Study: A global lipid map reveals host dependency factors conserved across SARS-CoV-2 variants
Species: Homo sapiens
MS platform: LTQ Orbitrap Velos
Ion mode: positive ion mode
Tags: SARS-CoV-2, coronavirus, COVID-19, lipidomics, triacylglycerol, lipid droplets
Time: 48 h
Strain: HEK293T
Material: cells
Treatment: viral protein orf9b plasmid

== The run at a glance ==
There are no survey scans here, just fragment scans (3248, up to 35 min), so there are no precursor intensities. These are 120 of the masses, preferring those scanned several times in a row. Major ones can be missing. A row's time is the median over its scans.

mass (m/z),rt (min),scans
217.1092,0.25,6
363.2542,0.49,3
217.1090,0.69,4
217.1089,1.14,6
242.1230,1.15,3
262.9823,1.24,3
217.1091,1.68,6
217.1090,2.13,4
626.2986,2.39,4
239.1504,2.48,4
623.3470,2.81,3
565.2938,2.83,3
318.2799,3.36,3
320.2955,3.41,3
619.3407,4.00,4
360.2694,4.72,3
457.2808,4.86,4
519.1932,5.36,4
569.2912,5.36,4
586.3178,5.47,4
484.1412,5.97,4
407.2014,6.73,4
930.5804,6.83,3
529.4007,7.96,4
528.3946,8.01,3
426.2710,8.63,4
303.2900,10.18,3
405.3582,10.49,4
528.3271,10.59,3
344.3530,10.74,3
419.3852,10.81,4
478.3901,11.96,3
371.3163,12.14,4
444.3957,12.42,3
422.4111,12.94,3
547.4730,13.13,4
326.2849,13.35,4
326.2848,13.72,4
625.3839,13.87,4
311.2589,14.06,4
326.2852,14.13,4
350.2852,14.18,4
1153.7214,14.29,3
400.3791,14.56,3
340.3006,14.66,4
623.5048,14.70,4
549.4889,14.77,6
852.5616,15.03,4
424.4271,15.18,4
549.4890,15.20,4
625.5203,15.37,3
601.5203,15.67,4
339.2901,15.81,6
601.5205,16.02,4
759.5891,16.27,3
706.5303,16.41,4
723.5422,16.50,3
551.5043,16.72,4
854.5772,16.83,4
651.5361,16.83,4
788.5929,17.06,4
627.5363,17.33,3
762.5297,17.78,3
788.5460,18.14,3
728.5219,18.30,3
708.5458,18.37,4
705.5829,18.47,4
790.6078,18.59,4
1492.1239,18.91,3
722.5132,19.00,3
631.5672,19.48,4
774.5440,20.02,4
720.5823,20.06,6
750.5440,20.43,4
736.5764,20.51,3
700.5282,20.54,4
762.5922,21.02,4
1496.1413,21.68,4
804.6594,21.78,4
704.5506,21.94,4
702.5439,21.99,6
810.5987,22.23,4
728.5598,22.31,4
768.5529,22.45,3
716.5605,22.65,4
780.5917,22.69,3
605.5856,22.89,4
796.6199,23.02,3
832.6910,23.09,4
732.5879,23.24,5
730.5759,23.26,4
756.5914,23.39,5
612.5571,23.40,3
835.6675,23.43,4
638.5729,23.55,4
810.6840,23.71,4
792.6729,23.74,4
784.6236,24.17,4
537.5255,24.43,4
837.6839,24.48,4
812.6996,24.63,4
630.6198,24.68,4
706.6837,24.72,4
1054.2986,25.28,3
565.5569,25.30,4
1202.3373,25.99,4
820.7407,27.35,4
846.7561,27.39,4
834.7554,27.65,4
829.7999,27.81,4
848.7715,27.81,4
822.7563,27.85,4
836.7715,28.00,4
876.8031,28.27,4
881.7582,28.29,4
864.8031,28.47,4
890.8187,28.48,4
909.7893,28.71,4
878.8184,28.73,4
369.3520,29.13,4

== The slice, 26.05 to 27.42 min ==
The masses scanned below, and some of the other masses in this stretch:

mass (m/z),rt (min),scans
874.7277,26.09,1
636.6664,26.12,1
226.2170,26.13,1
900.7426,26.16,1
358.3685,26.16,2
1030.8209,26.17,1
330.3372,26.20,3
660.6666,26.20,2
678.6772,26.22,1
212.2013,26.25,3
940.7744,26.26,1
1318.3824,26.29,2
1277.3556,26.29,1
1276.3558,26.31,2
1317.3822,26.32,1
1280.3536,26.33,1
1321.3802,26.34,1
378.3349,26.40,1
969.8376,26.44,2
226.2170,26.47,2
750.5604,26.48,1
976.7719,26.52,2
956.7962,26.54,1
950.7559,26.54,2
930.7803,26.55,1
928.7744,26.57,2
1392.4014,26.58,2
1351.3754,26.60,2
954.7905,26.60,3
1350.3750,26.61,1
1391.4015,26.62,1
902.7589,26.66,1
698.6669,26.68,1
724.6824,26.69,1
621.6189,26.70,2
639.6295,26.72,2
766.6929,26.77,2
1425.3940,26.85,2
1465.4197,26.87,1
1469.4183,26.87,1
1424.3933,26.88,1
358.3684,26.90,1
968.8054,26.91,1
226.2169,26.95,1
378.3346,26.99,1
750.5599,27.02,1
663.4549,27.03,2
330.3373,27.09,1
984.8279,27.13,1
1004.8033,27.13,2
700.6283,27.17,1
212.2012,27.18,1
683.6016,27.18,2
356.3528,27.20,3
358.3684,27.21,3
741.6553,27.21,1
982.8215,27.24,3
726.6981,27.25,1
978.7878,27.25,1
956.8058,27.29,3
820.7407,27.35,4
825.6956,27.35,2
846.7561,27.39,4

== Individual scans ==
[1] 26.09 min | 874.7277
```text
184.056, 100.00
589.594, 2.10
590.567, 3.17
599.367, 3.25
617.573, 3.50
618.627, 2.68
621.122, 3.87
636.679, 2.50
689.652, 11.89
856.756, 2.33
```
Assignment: Tentative composition C50H101NO8P+. This scan alone may not settle the call.

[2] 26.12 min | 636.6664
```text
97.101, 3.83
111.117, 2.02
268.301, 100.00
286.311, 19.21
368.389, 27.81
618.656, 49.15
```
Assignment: Tentatively N-[(2S,3R)-3-hydroxyoctadecan-2-yl]tetracosanamide, CCCCCCCCCCCCCCCCCCCCCCCC(=O)NC(C)C(O)CCCCCCCCCCCCCCC or a related isomer (C42H85NO2, [M+H]+). (p = 0.53).
Assigned peaks:
m/z 618.656 C42H84NO+
m/z 368.389 C24H50NO+
m/z 286.311 C18H40NO+
m/z 268.301 C18H38N+

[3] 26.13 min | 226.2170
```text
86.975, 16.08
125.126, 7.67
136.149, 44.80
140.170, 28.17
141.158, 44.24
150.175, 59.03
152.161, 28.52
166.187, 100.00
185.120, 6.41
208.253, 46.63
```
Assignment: Tentative composition C14H28NO+. This scan alone may not settle the call. Some main peaks are unassigned, so the spectrum may be mixed.

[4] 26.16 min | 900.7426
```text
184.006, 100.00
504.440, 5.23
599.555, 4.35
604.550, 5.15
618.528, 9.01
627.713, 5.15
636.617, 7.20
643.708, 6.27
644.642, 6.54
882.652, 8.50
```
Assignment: Composition C52H103NO8P+; not identified further. This scan alone may not settle the call.

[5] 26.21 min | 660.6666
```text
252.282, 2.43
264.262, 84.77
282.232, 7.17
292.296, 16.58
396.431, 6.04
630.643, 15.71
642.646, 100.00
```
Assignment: Tentative composition C44H86NO2+. This scan alone may not settle the call. Some main peaks are unassigned, so the spectrum may be mixed.

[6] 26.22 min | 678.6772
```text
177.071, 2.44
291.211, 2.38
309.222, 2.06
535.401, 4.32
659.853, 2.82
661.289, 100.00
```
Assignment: Tentative composition C44H88NO3+. This scan alone may not settle the call. Some main peaks are unassigned, so the spectrum may be mixed.

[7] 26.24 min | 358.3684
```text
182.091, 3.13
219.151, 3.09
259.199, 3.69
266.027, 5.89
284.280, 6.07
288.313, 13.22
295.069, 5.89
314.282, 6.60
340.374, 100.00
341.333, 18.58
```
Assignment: Tentative composition C22H48NO2+. Some main peaks are unassigned, so the spectrum may be mixed.

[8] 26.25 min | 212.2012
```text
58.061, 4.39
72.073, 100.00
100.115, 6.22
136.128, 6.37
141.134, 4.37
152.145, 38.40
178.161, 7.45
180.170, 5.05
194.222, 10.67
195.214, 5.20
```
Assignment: Tentative composition C13H26NO+. Some main peaks are unassigned, so the spectrum may be mixed.

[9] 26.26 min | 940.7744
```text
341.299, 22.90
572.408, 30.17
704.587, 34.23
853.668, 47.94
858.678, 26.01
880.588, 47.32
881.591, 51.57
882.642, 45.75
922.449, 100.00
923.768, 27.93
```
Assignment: Tentative composition C55H107NO8P+.

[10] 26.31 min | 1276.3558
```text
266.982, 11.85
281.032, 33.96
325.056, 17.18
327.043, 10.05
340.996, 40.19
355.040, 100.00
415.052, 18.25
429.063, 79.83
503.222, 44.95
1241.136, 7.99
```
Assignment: Likely siloxane background ion. This scan alone may not settle the call. (p = 0.93)

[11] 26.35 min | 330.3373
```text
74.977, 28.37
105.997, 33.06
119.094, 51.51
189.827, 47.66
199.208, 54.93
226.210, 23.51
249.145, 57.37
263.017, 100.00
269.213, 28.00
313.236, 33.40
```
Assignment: Tentative composition C20H44NO2+. Some main peaks are unassigned, so the spectrum may be mixed.

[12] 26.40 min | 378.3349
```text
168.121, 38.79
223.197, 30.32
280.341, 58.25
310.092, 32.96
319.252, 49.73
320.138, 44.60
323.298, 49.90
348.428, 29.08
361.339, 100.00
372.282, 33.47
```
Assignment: Composition C22H45NNaO2+; not identified further. Another ion of the same compound would help confirm this. Some main peaks are unassigned, so the spectrum may be mixed.

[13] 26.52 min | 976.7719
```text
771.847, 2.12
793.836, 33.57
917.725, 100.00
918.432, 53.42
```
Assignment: Tentative composition C56H108NNaO8P+. (p = 0.82). Likely class: Glycerophospholipids. This scan alone may not settle the call.
Assigned peaks:
m/z 917.725 C53H101NNaO7P+•

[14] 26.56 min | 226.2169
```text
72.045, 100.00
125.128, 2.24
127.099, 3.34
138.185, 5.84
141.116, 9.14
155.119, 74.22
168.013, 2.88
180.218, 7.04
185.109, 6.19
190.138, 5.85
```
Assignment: Tentative composition C14H28NO+. (p = 0.80).
Assigned peaks:
m/z 72.045 C3H6NO+

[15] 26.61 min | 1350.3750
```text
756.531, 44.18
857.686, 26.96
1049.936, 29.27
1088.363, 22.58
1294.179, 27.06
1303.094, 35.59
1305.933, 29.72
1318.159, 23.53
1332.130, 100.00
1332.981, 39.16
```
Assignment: Likely siloxane background ion. This scan alone may not settle the call. (p = 0.93)

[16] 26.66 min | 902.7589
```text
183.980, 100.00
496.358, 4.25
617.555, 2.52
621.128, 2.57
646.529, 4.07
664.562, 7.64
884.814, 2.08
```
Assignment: A weak lead: PC 44:0, C52H104NO8P, [M+H]+. This scan alone may not settle the call. (p = 0.69)

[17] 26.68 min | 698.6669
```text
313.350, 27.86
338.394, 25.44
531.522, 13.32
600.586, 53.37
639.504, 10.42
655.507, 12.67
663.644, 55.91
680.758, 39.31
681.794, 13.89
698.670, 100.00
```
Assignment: Tentative composition C43H88NO5+.

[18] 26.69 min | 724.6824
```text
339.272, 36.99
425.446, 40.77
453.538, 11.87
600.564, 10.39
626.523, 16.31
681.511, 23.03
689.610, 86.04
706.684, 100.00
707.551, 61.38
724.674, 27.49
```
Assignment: Tentative composition C45H90NO5+. This scan alone may not settle the call. Some main peaks are unassigned, so the spectrum may be mixed.

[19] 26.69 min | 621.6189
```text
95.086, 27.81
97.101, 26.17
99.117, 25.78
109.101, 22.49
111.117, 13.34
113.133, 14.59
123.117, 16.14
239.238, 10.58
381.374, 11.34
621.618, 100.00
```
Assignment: Candidate ion formulas, none certain: C41H81O3+ 0.82. Top candidate: [M+H]+ of C41H80O3. Assuming C41H81O3+: assigned ions: 381.374 C25H49O2+, 239.238 C16H31O+, 123.117 C9H15+, 113.133 C8H17+, 111.117 C8H15+, 109.101 C8H13+, 99.117 C7H15+, 97.101 C7H13+, 95.086 C7H11+.

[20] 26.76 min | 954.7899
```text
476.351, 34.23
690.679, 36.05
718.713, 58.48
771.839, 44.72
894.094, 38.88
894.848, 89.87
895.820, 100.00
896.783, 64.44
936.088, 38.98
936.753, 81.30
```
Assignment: Tentative composition C56H109NO8P+. Another ion of the same compound would help confirm this.

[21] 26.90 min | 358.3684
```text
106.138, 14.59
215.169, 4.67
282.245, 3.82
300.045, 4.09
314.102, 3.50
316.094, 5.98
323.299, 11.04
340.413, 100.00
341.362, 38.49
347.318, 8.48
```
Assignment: Tentative composition C22H48NO2+.

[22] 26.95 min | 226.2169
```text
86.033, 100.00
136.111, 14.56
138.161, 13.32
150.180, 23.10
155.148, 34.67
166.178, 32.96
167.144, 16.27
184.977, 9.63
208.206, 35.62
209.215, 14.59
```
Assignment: Tentative composition C14H28NO+. This scan alone may not settle the call. Some main peaks are unassigned, so the spectrum may be mixed.

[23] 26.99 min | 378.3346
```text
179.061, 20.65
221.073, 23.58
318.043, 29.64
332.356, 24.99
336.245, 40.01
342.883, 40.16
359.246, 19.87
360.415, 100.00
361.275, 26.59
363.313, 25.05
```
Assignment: Tentative composition C22H45NNaO2+. Another ion of the same compound would help confirm this. Some main peaks are unassigned, so the spectrum may be mixed.

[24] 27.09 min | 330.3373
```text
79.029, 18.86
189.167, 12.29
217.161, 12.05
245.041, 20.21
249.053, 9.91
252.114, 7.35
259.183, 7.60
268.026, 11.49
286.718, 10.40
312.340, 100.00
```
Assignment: Tentative composition C20H44NO2+. Some main peaks are unassigned, so the spectrum may be mixed.

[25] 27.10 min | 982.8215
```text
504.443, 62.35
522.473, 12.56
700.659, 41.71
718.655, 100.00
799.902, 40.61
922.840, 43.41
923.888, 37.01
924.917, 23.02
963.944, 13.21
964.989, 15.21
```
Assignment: Composition C58H113NO8P+; not identified further. Another ion of the same compound would help confirm this.

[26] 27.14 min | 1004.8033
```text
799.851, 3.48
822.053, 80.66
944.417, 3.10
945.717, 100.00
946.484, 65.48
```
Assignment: Composition C58H112NNaO8P+; not identified further. This scan alone may not settle the call. Some main peaks are unassigned, so the spectrum may be mixed.

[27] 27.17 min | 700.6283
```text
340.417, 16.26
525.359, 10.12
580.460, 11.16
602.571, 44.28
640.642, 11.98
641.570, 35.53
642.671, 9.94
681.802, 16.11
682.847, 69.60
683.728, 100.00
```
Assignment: Tentative composition C42H86NO4S+. This scan alone may not settle the call.

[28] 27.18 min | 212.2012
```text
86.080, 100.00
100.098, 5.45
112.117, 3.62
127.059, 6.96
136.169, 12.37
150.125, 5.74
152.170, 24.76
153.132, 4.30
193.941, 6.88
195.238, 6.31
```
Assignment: Tentative composition C13H26NO+. Some main peaks are unassigned, so the spectrum may be mixed.

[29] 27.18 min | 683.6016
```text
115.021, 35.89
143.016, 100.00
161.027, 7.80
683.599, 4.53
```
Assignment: Tentative composition C42H83O4S+. (p = 0.76).
Assigned peaks:
m/z 683.599 precursor
m/z 161.027 C6H9O3S+
m/z 143.016 C6H7O2S+
m/z 115.021 C5H7OS+

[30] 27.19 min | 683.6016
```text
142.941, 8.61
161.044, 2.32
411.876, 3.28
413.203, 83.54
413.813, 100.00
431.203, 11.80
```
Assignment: Tentative composition C42H83O4S+. This scan alone may not settle the call. Some main peaks are unassigned, so the spectrum may be mixed.

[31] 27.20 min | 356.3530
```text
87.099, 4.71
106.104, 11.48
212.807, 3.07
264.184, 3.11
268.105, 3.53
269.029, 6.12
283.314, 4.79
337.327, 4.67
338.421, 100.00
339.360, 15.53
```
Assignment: Composition C22H46NO2+; not identified further. Some main peaks are unassigned, so the spectrum may be mixed.

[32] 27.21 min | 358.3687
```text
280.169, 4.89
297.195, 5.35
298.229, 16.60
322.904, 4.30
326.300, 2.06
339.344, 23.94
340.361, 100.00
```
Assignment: Tentative composition C22H48NO2+.

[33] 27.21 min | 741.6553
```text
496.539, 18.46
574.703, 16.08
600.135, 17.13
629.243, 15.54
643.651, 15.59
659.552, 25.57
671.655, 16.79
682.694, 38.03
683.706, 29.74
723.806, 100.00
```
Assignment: Tentative composition C44H89N2O4S+. Another ion of the same compound would help confirm this.

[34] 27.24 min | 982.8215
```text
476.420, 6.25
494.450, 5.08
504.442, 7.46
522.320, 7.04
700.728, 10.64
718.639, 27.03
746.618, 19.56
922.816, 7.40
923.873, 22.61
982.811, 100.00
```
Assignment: A weak lead: PC 50:2, C58H112NO8P, [M+H]+. Another ion of the same compound would help confirm this. (p = 0.89).
Assigned peaks:
m/z 982.811 precursor
m/z 718.639 C46H87O3P+•
m/z 504.442 C32H58NO3+

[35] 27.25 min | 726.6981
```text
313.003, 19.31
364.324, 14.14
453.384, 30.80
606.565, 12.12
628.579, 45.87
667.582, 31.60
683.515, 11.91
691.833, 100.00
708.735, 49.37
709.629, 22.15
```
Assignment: Tentative composition C45H92NO5+. Some main peaks are unassigned, so the spectrum may be mixed.

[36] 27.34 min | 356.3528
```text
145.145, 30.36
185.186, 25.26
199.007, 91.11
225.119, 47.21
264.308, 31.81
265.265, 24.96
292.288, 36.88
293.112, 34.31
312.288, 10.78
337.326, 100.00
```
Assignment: Tentative composition C22H46NO2+.

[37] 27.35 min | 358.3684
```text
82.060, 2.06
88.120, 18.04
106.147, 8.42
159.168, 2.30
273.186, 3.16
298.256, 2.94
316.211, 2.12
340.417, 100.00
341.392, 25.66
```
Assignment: Tentative composition C22H48NO2+. Some main peaks are unassigned, so the spectrum may be mixed.

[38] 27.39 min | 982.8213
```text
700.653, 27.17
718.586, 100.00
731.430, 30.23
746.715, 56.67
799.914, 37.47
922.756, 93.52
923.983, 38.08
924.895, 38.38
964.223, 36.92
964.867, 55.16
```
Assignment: Tentative composition C58H113NO8P+. Another ion of the same compound would help confirm this.

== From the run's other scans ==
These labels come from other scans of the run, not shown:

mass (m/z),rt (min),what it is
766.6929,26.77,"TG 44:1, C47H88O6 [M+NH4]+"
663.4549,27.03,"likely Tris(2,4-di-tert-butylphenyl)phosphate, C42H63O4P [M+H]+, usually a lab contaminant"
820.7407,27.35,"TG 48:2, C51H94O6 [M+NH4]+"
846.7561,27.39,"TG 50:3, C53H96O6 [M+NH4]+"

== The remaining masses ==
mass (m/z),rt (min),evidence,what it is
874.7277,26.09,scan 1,tentatively C50H101NO8P+
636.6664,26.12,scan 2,"tentatively N-[(2S,3R)-3-hydroxyoctadecan-2-yl]tetracosanamide or an isomer, C42H85NO2 [M+H]+"
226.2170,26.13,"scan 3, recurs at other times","tentatively C14H28NO+ (the spectrum may be mixed) (perhaps background, or a peak's tail)"
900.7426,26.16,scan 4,probably C52H103NO8P+
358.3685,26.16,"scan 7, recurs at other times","tentatively C22H48NO2+ (the spectrum may be mixed) (perhaps background, or a peak's tail)"
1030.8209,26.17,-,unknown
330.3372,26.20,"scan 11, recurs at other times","tentatively C20H44NO2+ (the spectrum may be mixed) (perhaps background, or a peak's tail)"
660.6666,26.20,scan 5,tentatively C44H86NO2+ (the spectrum may be mixed)
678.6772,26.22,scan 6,tentatively C44H88NO3+ (the spectrum may be mixed)
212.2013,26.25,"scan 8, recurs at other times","tentatively C13H26NO+ (the spectrum may be mixed) (perhaps background, or a peak's tail)"
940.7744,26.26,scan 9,tentatively C55H107NO8P+
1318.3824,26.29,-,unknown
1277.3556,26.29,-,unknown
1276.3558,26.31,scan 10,probably a siloxane background ion
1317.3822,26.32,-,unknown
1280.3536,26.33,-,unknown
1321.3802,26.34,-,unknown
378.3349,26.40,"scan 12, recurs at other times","probably C22H45NNaO2+ (the spectrum may be mixed) (perhaps background, or a peak's tail)"
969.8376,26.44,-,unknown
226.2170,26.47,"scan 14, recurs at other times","tentatively C14H28NO+ (perhaps background, or a peak's tail)"
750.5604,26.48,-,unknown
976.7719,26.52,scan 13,tentatively C56H108NNaO8P+
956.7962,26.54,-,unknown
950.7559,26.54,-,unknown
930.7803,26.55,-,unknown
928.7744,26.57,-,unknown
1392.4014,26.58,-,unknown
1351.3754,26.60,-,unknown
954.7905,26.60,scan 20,tentatively C56H109NO8P+
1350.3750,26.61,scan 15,probably a siloxane background ion
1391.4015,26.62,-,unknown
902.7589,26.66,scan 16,"tentatively PC 44:0, C52H104NO8P [M+H]+"
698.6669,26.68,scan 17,tentatively C43H88NO5+
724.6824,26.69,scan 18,tentatively C45H90NO5+ (the spectrum may be mixed)
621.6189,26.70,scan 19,unknown
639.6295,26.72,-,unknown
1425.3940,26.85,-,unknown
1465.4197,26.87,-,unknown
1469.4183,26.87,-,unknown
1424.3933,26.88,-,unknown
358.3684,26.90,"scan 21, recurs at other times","tentatively C22H48NO2+ (perhaps background, or a peak's tail)"
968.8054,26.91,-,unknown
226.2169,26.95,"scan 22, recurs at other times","tentatively C14H28NO+ (the spectrum may be mixed) (perhaps background, or a peak's tail)"
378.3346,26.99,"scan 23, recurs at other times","tentatively C22H45NNaO2+ (the spectrum may be mixed) (perhaps background, or a peak's tail)"
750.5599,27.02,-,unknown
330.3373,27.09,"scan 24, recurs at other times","tentatively C20H44NO2+ (the spectrum may be mixed) (perhaps background, or a peak's tail)"
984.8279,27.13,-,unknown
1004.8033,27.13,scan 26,probably C58H112NNaO8P+ (the spectrum may be mixed)
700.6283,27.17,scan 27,tentatively C42H86NO4S+
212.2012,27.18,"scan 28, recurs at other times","tentatively C13H26NO+ (the spectrum may be mixed) (perhaps background, or a peak's tail)"
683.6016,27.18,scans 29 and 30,tentatively C42H83O4S+
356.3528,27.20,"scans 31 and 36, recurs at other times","probably C22H46NO2+ (the spectrum may be mixed) (perhaps background, or a peak's tail)"
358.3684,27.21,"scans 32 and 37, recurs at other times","tentatively C22H48NO2+ (perhaps background, or a peak's tail)"
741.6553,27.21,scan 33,tentatively C44H89N2O4S+
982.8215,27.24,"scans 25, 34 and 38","tentatively PC 50:2, C58H112NO8P [M+H]+"
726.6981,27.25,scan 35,tentatively C45H92NO5+ (the spectrum may be mixed)
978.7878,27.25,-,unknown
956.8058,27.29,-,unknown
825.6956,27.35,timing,probably [M+Na]+ of the molecule that gives 820.7407 (TG 48:2)

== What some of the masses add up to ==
- At 27.35 min, 2 masses probably come from one molecule, TG 48:2 (C51H94O6): 820.7407 [M+NH4]+ and 825.6956 [M+Na]+.